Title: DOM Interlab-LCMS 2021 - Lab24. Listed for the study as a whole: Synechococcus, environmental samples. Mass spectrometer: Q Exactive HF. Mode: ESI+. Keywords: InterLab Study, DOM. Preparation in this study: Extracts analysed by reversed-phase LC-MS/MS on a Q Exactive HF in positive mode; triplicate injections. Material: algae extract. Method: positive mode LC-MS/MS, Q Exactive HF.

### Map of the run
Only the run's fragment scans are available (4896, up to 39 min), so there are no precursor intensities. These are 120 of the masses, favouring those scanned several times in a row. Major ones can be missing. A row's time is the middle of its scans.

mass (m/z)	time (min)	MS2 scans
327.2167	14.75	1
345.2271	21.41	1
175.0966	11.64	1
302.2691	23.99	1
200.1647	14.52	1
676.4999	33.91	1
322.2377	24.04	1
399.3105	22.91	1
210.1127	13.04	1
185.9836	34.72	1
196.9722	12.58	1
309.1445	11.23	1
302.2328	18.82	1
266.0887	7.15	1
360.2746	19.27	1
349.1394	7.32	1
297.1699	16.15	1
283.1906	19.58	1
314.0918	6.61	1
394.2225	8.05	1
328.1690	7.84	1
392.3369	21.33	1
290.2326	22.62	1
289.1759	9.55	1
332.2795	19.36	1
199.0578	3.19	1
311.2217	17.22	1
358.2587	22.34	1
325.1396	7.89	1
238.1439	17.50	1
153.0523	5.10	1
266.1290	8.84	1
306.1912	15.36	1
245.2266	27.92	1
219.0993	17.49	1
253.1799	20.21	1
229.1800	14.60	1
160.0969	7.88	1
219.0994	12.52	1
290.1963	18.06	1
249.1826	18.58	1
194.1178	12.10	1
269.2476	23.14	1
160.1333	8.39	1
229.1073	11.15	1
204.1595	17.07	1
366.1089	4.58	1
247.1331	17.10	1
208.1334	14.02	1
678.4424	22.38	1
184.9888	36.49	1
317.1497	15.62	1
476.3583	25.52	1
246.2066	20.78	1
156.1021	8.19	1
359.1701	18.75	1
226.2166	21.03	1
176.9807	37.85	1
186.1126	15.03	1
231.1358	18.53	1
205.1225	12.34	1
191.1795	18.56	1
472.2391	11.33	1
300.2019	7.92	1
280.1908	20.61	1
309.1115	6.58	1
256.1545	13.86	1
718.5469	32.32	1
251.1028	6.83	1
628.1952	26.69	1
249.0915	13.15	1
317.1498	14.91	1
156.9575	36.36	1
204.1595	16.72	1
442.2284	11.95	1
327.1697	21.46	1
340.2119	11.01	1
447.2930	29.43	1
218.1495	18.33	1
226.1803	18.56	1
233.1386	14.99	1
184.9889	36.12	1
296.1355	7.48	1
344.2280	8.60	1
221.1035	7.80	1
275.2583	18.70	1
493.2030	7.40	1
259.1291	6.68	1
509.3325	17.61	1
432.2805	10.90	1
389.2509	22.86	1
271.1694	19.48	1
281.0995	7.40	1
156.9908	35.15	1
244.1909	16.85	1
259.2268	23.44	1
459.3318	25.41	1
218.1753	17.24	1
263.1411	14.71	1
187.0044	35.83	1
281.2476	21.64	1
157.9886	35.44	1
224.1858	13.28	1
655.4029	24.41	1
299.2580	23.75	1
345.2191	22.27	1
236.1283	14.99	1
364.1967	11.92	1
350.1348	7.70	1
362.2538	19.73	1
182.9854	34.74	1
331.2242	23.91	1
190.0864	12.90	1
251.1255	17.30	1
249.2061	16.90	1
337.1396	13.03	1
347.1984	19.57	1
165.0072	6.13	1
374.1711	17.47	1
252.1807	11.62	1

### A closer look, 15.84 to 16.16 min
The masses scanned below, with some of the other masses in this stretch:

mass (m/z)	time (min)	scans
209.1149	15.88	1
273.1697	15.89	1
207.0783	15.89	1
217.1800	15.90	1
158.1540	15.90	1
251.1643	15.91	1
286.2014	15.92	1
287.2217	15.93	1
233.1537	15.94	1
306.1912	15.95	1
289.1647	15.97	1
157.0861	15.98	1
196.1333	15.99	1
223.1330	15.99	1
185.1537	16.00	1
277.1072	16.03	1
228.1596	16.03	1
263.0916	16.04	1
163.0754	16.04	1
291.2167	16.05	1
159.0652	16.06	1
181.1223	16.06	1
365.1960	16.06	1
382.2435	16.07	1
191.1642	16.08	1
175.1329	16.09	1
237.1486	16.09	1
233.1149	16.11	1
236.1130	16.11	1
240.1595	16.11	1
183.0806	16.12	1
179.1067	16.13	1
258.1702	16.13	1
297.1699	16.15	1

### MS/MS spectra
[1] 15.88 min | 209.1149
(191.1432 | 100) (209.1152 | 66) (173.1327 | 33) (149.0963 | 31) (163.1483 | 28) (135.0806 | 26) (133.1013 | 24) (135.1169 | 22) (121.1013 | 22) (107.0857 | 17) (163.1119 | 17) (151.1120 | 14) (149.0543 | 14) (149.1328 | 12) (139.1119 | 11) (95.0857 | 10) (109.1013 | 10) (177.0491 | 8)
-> Ion C10H18NaO3+, likely [M+Na]+ of C10H18O3; structure open.

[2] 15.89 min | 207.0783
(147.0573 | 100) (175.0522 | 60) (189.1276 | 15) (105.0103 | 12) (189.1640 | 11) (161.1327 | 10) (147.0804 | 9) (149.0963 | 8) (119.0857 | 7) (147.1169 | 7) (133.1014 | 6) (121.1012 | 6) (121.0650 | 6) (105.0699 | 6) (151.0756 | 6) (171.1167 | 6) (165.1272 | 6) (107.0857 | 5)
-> Ion C10H16KO2+, likely [M+K]+ of C10H16O2; structure open. Another ion of the same compound would help confirm this. Confidence 0.91.
Peaks: 105.0103 C5H6K+; 105.0699 C8H9+; 107.0857 C8H11+ loss of C2H5KO2; 119.0857 C9H11+; 121.0650 C8H9O+; 133.1014 C10H13+; 147.0573 C8H12K+ loss of C2H4O2; 149.0963 C10H13O+; 175.0522 C9H12KO+ loss of CH4O

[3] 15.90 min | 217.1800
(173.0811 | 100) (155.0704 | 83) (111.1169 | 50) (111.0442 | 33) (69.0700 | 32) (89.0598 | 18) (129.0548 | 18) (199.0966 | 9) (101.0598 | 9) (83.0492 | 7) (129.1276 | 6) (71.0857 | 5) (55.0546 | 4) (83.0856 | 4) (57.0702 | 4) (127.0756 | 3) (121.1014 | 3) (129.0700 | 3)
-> Ion C12H25O3+, likely [M+H]+ of C12H24O3; structure open.

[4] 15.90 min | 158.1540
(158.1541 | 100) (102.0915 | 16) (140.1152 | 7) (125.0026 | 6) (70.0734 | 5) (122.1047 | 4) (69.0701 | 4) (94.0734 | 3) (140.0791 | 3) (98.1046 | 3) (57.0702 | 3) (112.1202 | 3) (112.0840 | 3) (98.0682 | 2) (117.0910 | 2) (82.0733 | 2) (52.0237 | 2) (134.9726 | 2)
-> Ion C9H20NO+, likely [M+H]+ of C9H19NO; structure open.

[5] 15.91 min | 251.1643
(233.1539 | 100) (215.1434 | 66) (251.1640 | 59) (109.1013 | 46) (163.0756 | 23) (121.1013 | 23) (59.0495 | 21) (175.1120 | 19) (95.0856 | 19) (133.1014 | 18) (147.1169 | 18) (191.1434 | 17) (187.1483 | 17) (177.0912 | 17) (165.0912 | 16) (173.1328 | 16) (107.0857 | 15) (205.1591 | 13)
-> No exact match. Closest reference: Damsin, C=C1C(=O)OC2C1CCC(C)C1CCC(=O)C12C ([M+H]+ 249.1485), shifted by +2.0157 (+H2). (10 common, 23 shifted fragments) So [M+H]+ of C15H22O3. The scaffold is a hypothesis.
Peaks: 95.0856 C7H11+; 107.0857 C8H11+; 109.1013 C8H13+; 133.1014 C10H13+; 147.1169 C11H15+; 163.0756 C10H11O2+ loss of C5H12O; 173.1328 C13H17+ loss of C2H6O3; 175.1120 C12H15O+ loss of C3H8O2; 177.0912 C11H13O2+ loss of C4H10O; 187.1483 C14H19+ loss of CH2O2 + H2O; 191.1434 C13H19O+ loss of C2H4O2; 205.1591 C14H21O+ loss of CH2O2; 215.1434 C15H19O+ loss of 2 H2O; 233.1539 C15H21O2+ loss of H2O; 251.1640 precursor

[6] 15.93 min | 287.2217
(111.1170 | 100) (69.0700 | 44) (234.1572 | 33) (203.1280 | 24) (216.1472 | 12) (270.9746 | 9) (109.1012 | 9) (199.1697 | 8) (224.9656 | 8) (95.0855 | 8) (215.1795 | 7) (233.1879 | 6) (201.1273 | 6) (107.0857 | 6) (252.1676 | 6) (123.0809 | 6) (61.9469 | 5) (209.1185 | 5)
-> [M+H]+ of C16H30O4; a weak lead is 2,2,4-Trimethyl-1,3-pentadienol diisobutyrate, CC(C)C(=O)OCC(C)(C)C(OC(=O)C(C)C)C(C)C or something close to it. Confidence 0.63. Class: Carboxylic acids and derivatives.
Peaks: 69.0700 C5H9+; 95.0855 C7H11+; 107.0857 C8H11+; 109.1012 C8H13+; 111.1170 C8H15+; 123.0809 C8H11O+; 199.1697 C12H23O2+ loss of C4H8O2; 203.1280 C10H19O4+ loss of C6H12; 215.1795 C16H23+
Possible structures for C16H30O4 [M+H]+ (probability): 2,2,4-Trimethyl-1,3-pentadienol diisobutyrate, CC(C)C(=O)OCC(C)(C)C(OC(=O)C(C)C)C(C)C, p=0.43; other, p=0.57

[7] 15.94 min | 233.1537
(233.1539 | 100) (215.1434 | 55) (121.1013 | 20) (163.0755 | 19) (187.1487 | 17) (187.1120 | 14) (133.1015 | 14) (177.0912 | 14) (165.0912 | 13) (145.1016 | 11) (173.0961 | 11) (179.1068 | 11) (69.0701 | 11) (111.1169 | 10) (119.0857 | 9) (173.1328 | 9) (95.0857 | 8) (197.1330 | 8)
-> The ion is C15H21O2+. Confidence 1.00.
Peaks: 69.0701 C5H9+; 95.0857 C7H11+; 111.1169 C8H15+; 119.0857 C9H11+; 133.1015 C10H13+; 145.1016 C11H13+ loss of C4H8O2; 163.0755 C10H11O2+ loss of C5H10; 165.0912 C10H13O2+ loss of C5H8; 173.0961 C12H13O+ loss of C3H8O; 173.1328 C13H17+ loss of C2H4O2; 177.0912 C11H13O2+ loss of C4H8; 179.1068 C11H15O2+ loss of C4H6; 187.1120 C13H15O+ loss of C2H6O; 187.1487 C14H19+ loss of CH2O2; 197.1330 C15H17+ loss of 2 H2O; 215.1434 C15H19O+ loss of H2O; 233.1539 precursor

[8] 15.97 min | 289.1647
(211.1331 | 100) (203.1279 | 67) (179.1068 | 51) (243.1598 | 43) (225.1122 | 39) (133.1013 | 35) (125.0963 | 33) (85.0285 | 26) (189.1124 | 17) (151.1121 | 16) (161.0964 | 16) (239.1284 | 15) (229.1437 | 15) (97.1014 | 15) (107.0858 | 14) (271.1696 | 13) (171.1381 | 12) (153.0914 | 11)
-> Ion C14H25O6+, likely [M+H]+ of C14H24O6; structure open. Confidence 0.89.
Peaks: 85.0285 C4H5O2+; 97.1014 C7H13+; 107.0858 C8H11+; 125.0963 C8H13O+; 133.1013 C10H13+; 151.1121 C10H15O+; 153.0914 C9H13O2+; 161.0964 C11H13O+; 171.1381 C10H19O2+; 179.1068 C11H15O2+; 189.1124 C9H17O4+; 203.1279 C10H19O4+ loss of C4H6O2; 211.1331 C12H19O3+ loss of C2H6O3; 225.1122 C12H17O4+; 229.1437 C12H21O4+ loss of C2H4O2; 239.1284 C13H19O4+; 243.1598 C13H23O4+ loss of CH2O2

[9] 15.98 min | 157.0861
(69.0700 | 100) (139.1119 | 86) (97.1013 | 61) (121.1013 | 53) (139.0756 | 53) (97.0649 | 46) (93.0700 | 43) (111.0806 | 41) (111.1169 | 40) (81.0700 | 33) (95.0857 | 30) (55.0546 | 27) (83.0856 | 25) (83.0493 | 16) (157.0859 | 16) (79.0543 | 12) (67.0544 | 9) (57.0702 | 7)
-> Ion C8H13O3+, likely [M+H]+ of C8H12O3; structure open. Confidence 0.76.
Peaks: 55.0546 C4H7+; 57.0702 C4H9+; 67.0544 C5H7+ loss of C3H6O3; 69.0700 C5H9+ loss of C3H4O3; 79.0543 C6H7+ loss of C2H6O3; 81.0700 C6H9+ loss of C2H4O3; 83.0493 C5H7O+ loss of C3H6O2; 83.0856 C6H11+ loss of C2H2O3; 93.0700 C7H9+ loss of CH2O2 + H2O; 95.0857 C7H11+ loss of CH2O3; 97.0649 C6H9O+ loss of C2H4O2; 111.0806 C7H11O+ loss of CH2O2; 139.0756 C8H11O2+ loss of H2O; 157.0859 precursor

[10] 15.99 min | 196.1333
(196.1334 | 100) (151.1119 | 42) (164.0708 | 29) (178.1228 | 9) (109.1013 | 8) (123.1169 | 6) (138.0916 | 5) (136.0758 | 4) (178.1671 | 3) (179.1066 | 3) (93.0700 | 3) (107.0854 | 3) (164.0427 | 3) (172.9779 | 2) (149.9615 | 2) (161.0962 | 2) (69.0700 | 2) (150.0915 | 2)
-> The ion is C11H18NO2+. Confidence 0.99.
Peaks: 69.0700 C5H9+; 93.0700 C7H9+; 107.0854 C8H11+ loss of C3H7NO2; 109.1013 C8H13+ loss of C3H5NO2; 123.1169 C9H15+ loss of C2H3NO2; 136.0758 C8H10NO+ loss of C3H8O; 138.0916 C8H12NO+ loss of C3H6O; 150.0915 C9H12NO+ loss of C2H6O; 151.1119 C10H15O+ loss of CH3NO; 161.0962 C11H13O+ loss of H2O + NH3; 178.1228 C11H16NO+ loss of H2O; 179.1066 C11H15O2+ loss of NH3; 196.1334 precursor

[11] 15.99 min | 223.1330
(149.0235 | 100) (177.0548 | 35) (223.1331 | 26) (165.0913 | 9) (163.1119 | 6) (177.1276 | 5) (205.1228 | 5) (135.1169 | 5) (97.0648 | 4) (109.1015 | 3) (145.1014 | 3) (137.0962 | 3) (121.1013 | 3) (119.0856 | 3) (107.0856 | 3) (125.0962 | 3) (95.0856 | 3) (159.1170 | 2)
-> Ion C13H19O3+, likely [M+H]+ of C13H18O3; structure open. Much of the strong signal is not assigned to this ion.

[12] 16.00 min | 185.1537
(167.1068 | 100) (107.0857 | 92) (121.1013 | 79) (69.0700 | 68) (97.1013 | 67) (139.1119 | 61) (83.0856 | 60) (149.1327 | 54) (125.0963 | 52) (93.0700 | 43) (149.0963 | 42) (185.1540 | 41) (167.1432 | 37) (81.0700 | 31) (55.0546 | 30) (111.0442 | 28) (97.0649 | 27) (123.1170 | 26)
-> The ion is C11H21O2+. Confidence 1.00.
Peaks: 55.0546 C4H7+; 69.0700 C5H9+; 81.0700 C6H9+; 83.0856 C6H11+; 93.0700 C7H9+; 97.0649 C6H9O+ loss of C5H12O; 97.1013 C7H13+ loss of C4H8O2; 107.0857 C8H11+; 123.1170 C9H15+ loss of C2H6O2; 125.0963 C8H13O+ loss of C3H8O; 139.1119 C9H15O+ loss of C2H6O; 149.1327 C11H17+ loss of 2 H2O; 167.1432 C11H19O+ loss of H2O; 185.1540 precursor

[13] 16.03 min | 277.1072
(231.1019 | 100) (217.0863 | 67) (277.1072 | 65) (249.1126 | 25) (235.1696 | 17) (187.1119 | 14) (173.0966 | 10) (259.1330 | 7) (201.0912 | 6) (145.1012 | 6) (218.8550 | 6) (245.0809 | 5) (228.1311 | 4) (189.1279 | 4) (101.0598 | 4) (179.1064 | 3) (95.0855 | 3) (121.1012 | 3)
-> The ion is C15H17O5+. Confidence 1.00.
Peaks: 145.1012 C11H13+; 173.0966 C12H13O+; 187.1119 C13H15O+ loss of C2H2O4; 201.0912 C13H13O2+ loss of C2H4O3; 217.0863 C13H13O3+ loss of C2H4O2; 231.1019 C14H15O3+ loss of CH2O2; 245.0809 C14H13O4+ loss of CH4O; 249.1126 C14H17O4+ loss of CO; 277.1072 precursor

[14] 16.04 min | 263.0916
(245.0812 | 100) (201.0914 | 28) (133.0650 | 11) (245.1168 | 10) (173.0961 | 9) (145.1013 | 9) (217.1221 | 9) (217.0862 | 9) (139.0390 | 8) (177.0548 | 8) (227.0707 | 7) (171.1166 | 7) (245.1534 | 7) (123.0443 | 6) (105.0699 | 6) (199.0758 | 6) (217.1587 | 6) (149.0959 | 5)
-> Ion C14H15O5+, likely [M+H]+ of C14H14O5; structure open. Confidence 0.82.
Peaks: 105.0699 C8H9+; 123.0443 C7H7O2+; 133.0650 C9H9O+; 139.0390 C7H7O3+; 145.1013 C11H13+; 149.0959 C10H13O+; 173.0961 C12H13O+ loss of C2H2O4; 177.0548 C10H9O3+ loss of C4H6O2; 199.0758 C13H11O2+ loss of CH2O2 + H2O; 201.0914 C13H13O2+ loss of CH2O3; 217.0862 C13H13O3+ loss of CH2O2; 227.0707 C14H11O3+ loss of 2 H2O; 245.0812 C14H13O4+ loss of H2O

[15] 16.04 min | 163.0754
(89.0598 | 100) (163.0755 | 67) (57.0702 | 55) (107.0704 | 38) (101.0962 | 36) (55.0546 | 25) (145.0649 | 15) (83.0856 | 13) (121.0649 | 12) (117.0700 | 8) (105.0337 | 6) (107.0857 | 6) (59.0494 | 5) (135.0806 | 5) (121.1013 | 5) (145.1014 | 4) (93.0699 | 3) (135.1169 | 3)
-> The ion is C10H11O2+.

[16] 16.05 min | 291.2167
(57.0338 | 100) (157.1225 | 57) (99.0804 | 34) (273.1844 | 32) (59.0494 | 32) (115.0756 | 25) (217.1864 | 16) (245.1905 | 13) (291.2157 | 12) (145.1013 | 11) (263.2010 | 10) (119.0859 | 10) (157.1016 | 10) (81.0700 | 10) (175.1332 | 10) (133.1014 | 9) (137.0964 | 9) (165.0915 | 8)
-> Best ion formula, uncertain: C15H31O5+. Confidence 0.50.
Peaks: 57.0338 C3H5O+; 59.0494 C3H7O+; 81.0700 C6H9+; 99.0804 C6H11O+; 115.0756 C6H11O2+; 119.0859 C9H11+; 133.1014 C10H13+; 137.0964 C9H13O+; 145.1013 C11H13+; 157.1016 C12H13+; 157.1225 C9H17O2+; 175.1332 C9H19O3+; 291.2157 precursor
Possible structures for C15H30O5 [M+H]+ (probability): C=CCOCC(C)OCC(C)OCC(C)OCC(C)O, p=0.30; 2-[2-[2-(2-prop-2-enoxypropoxy)propoxy]propoxy]propan-1-ol, C=CCOC(C)COC(C)COC(C)COC(C)CO, p=0.09; other, p=0.61

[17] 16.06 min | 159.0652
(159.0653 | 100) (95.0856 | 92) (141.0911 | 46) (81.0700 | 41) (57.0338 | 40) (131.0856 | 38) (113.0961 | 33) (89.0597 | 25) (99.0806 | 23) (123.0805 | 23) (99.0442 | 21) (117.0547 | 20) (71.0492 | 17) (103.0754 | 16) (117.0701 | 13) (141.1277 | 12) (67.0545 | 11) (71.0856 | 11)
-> Ion C7H11O4+, likely [M+H]+ of C7H10O4; structure open.

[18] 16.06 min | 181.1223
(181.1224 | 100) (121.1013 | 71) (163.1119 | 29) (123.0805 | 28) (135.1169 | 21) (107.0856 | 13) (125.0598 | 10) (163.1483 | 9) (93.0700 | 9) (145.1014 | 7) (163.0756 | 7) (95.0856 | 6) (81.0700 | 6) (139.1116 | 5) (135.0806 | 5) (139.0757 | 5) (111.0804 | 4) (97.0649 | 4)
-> The ion is C11H17O2+. Confidence 1.00.
Peaks: 81.0700 C6H9+; 93.0700 C7H9+ loss of C4H8O2; 95.0856 C7H11+ loss of C4H6O2; 97.0649 C6H9O+ loss of C5H8O; 107.0856 C8H11+ loss of C3H6O2; 111.0804 C7H11O+ loss of C4H6O; 123.0805 C8H11O+ loss of C3H6O; 125.0598 C7H9O2+ loss of C4H8; 135.0806 C9H11O+ loss of C2H6O; 135.1169 C10H15+ loss of CH2O2; 139.0757 C8H11O2+ loss of C3H6; 139.1116 C9H15O+ loss of C2H2O; 145.1014 C11H13+ loss of 2 H2O; 163.1119 C11H15O+ loss of H2O; 181.1224 precursor

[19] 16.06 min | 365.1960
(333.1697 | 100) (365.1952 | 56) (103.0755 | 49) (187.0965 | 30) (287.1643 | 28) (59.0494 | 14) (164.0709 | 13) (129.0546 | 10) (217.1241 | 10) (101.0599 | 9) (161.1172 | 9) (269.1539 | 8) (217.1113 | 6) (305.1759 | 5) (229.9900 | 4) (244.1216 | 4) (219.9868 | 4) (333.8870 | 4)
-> Ion C20H29O6+, likely [M+H]+ of C20H28O6; structure open. Confidence 0.75.
Peaks: 59.0494 C3H7O+; 101.0599 C5H9O2+; 103.0755 C5H11O2+; 129.0546 C6H9O3+; 161.1172 C8H17O3+; 187.0965 C9H15O4+; 269.1539 C18H21O2+; 287.1643 C18H23O3+ loss of C2H6O3; 305.1759 C18H25O4+ loss of C2H4O2; 333.1697 C19H25O5+ loss of CH4O; 365.1952 precursor
Possible structures for C20H28O6 [M+H]+ (probability): COC(=O)C1(C)CCCC2(C)C(CCC3=CC(=O)OC3)OC(=O)CCC12, p=0.08; COC1CC2(CCC3(CCC4OC(=O)C5(C)CCCC3(C)C45)O2)C(=O)O1, p=0.05; COC1(C(C)C)OC2CC3(C)OC(=CC3=O)C(C)CC3OC(=O)C1(C)C32 (in silico), p=0.05; COC(=O)CC1(CC=C(C)CCC=C(C)C(=O)OC)CC(=O)CCC1=O, p=0.03; other, p=0.79

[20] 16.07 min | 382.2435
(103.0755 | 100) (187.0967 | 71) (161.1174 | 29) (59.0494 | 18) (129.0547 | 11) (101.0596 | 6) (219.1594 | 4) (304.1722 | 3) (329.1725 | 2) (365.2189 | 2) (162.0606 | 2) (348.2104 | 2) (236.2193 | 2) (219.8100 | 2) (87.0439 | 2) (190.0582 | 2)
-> Ion C17H36NO8+, likely [M+NH4]+ of C17H32O8; structure open. Confidence 0.94.
Peaks: 59.0494 C3H7O+; 101.0596 C5H9O2+; 103.0755 C5H11O2+; 129.0547 C6H9O3+; 161.1174 C8H17O3+; 187.0967 C9H15O4+

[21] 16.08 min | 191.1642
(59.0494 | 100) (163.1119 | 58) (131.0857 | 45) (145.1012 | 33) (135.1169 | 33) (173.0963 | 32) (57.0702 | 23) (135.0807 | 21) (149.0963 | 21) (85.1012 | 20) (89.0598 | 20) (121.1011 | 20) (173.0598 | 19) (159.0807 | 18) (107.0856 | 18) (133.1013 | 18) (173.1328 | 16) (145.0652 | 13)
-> The ion is C10H23O3+. A better scan would help confirm this.

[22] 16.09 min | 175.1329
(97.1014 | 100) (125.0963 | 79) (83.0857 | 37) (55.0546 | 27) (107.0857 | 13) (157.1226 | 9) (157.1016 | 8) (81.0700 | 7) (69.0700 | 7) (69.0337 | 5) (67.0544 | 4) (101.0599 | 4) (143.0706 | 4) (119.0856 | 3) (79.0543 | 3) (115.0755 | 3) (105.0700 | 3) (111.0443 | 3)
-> Ion C9H19O3+, likely [M+H]+ of C9H18O3; structure open. Confidence 0.98.
Peaks: 55.0546 C4H7+; 67.0544 C5H7+; 69.0337 C4H5O+; 69.0700 C5H9+; 81.0700 C6H9+; 83.0857 C6H11+ loss of C3H8O3; 97.1014 C7H13+ loss of C2H6O3; 107.0857 C8H11+; 125.0963 C8H13O+; 157.1226 C9H17O2+ loss of H2O
Possible structures for C9H18O3 [M+H]+ (probability): Methyl 8-hydroxyoctanoate, COC(=O)CCCCCCCO, p=0.25; CCCCCC(O)CC(=O)OC, p=0.03; other, p=0.72

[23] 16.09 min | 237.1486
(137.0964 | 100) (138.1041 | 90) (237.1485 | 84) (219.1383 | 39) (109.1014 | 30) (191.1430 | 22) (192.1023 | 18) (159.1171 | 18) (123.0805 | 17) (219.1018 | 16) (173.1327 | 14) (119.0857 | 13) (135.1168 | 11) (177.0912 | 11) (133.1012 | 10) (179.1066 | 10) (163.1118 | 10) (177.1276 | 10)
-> The ion is C14H21O3+. Confidence 1.00.
Peaks: 109.1014 C8H13+; 119.0857 C9H11+; 123.0805 C8H11O+; 133.1012 C10H13+; 135.1168 C10H15+; 137.0964 C9H13O+; 159.1171 C12H15+ loss of C2H6O3; 163.1118 C11H15O+ loss of C3H6O2; 173.1327 C13H17+ loss of CH2O2 + H2O; 177.0912 C11H13O2+ loss of C3H8O; 177.1276 C12H17O+ loss of C2H4O2; 179.1066 C11H15O2+ loss of C3H6O; 191.1430 C13H19O+ loss of CH2O2; 219.1383 C14H19O2+ loss of H2O; 237.1485 precursor

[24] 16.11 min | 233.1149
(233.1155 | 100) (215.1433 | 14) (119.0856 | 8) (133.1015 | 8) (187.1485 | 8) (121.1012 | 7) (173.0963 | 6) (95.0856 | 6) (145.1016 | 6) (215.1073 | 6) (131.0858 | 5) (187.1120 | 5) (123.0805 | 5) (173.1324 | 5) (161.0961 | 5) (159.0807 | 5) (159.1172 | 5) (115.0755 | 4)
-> Ion C12H18NaO3+, likely [M+Na]+ of C12H18O3; structure open. Another ion of the same compound would help confirm this. Confidence 0.74.
Peaks: 95.0856 C7H11+; 115.0755 C6H11O2+; 119.0856 C9H11+; 123.0805 C8H11O+; 131.0858 C10H11+; 133.1015 C10H13+; 145.1016 C11H13+; 159.0807 C11H11O+; 159.1172 C12H15+; 161.0961 C11H13O+; 173.0963 C12H13O+; 233.1155 precursor

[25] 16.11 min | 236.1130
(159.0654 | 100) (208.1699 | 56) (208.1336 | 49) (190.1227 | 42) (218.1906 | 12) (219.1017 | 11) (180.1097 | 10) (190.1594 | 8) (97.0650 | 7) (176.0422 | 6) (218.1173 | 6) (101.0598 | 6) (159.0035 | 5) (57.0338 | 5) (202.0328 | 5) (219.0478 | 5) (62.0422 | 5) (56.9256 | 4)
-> Best ion formula, uncertain: C9H18NO6+.

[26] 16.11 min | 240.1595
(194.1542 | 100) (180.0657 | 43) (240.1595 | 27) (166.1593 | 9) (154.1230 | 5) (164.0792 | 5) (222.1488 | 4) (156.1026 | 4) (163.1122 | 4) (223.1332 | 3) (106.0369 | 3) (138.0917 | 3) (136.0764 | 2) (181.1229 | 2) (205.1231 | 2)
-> The ion is C13H22NO3+. Confidence 0.99.
Peaks: 154.1230 C9H16NO+ loss of C4H6O2; 156.1026 C8H14NO2+ loss of C5H8O; 166.1593 C11H20N+ loss of C2H2O3; 194.1542 C12H20NO+ loss of CH2O2; 222.1488 C13H20NO2+ loss of H2O; 240.1595 precursor
Possible structures for C13H21NO3 [M+H]+ (probability): 2-(hept-6-ynoylamino)-3-methylpentanoic acid, C#CCCCCC(=O)NC(C(=O)O)C(C)CC, p=0.06; 2-(hept-6-ynoylamino)-4-methylpentanoic acid, C#CCCCCC(=O)NC(CC(C)C)C(=O)O, p=0.06; other, p=0.88

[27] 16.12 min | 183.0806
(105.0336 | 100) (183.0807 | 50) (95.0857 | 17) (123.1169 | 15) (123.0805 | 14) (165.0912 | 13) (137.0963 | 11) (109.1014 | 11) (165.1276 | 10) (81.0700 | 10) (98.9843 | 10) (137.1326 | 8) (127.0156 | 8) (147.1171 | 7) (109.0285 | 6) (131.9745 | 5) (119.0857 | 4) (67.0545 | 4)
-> [M+H]+ of C13H10O; a weak lead is Benzophenone, O=C(c1ccccc1)c1ccccc1 or something close to it. Confidence 0.50.
Peaks: 67.0545 C5H7+; 105.0336 C7H5O+ loss of C6H6; 183.0807 precursor
Possible structures for C13H10O [M+H]+ (probability): Benzophenone, O=C(c1ccccc1)c1ccccc1, p=0.43; other, p=0.57

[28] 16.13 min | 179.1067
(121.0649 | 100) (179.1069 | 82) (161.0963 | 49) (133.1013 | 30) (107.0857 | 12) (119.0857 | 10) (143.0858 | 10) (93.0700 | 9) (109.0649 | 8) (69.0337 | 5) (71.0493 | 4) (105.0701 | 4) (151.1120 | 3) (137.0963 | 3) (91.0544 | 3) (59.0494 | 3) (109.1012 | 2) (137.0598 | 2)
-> The ion is C11H15O2+. Confidence 1.00.
Peaks: 69.0337 C4H5O+; 71.0493 C4H7O+; 93.0700 C7H9+ loss of C4H6O2; 107.0857 C8H11+ loss of C3H4O2; 109.0649 C7H9O+ loss of C4H6O; 119.0857 C9H11+ loss of C2H4O2; 121.0649 C8H9O+ loss of C3H6O; 133.1013 C10H13+ loss of CH2O2; 143.0858 C11H11+ loss of 2 H2O; 161.0963 C11H13O+ loss of H2O; 179.1069 precursor

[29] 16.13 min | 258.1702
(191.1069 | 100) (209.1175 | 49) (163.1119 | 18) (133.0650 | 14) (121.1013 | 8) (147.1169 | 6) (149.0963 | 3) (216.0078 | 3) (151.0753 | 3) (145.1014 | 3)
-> The ion is C13H24NO4+. Confidence 1.00.
Peaks: 133.0650 C9H9O+; 147.1169 C11H15+; 163.1119 C11H15O+; 191.1069 C12H15O2+; 209.1175 C12H17O3+

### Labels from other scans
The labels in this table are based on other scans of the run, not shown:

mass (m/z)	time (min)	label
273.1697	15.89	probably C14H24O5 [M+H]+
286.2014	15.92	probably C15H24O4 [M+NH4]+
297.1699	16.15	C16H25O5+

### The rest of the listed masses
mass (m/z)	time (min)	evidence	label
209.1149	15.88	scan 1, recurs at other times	probably C10H18O3 [M+Na]+ (perhaps background, or a peak's tail)
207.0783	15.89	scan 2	probably C10H16O2 [M+K]+
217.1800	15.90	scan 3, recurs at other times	probably C12H24O3 [M+H]+ (perhaps background, or a peak's tail)
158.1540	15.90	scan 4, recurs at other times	probably C9H19NO [M+H]+ (perhaps background, or a peak's tail)
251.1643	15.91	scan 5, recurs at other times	probably C15H22O3 [M+H]+ (perhaps background, or a peak's tail)
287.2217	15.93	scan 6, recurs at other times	tentatively 2,2,4-Trimethyl-1,3-pentadienol diisobutyrate or an isomer, C16H30O4 [M+H]+, usually a lab contaminant (perhaps background, or a peak's tail)
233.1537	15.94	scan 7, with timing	probably [M+H-2H2O]+ of the molecule that gives 286.2014 (C15H24O4)
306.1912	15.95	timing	probably [M+NH4]+ of the molecule that gives 289.1647 (C14H24O6)
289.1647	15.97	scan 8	probably C14H24O6 [M+H]+
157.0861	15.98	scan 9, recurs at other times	probably C8H12O3 [M+H]+ (perhaps background, or a peak's tail)
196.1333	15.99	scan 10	C11H18NO2+
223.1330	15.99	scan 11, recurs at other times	probably C13H18O3 [M+H]+ (the spectrum may be mixed) (perhaps background, or a peak's tail)
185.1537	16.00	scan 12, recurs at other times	C11H21O2+ (perhaps background, or a peak's tail)
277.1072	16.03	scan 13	C15H17O5+
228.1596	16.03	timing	probably [M+NH4]+ of the molecule that gives 233.1149 (C12H18O3)
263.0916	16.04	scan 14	probably C14H14O5 [M+H]+
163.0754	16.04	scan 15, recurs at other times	probably C10H11O2+ (perhaps background, or a peak's tail)
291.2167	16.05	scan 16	tentatively C15H31O5+
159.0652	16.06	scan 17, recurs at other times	probably C7H10O4 [M+H]+ (perhaps background, or a peak's tail)
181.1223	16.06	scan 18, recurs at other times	C11H17O2+ (perhaps background, or a peak's tail)
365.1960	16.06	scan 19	probably C20H28O6 [M+H]+
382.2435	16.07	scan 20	probably C17H32O8 [M+NH4]+
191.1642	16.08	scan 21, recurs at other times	probably C10H23O3+ (perhaps background, or a peak's tail)
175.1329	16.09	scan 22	probably C9H18O3 [M+H]+
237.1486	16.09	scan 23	C14H21O3+
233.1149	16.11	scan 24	probably C12H18O3 [M+Na]+
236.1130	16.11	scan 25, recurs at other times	tentatively C9H18NO6+ (perhaps background, or a peak's tail)
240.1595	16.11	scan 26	C13H22NO3+
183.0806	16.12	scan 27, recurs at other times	tentatively Benzophenone or an isomer, C13H10O [M+H]+, usually a lab contaminant (perhaps background, or a peak's tail)
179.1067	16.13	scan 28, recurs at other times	C11H15O2+ (perhaps background, or a peak's tail)
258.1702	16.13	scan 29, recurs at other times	C13H24NO4+ (perhaps background, or a peak's tail)

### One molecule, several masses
- At 15.92 min, 2 masses probably come from one molecule, C15H24O4: 286.2014 [M+NH4]+ and 233.1537 [M+H-2H2O]+.
- At 15.97 min, 2 masses probably come from one molecule, C14H24O6: 289.1647 [M+H]+ and 306.1912 [M+NH4]+.
- At 16.11 min, 2 masses probably come from one molecule, C12H18O3: 233.1149 [M+Na]+ and 228.1596 [M+NH4]+.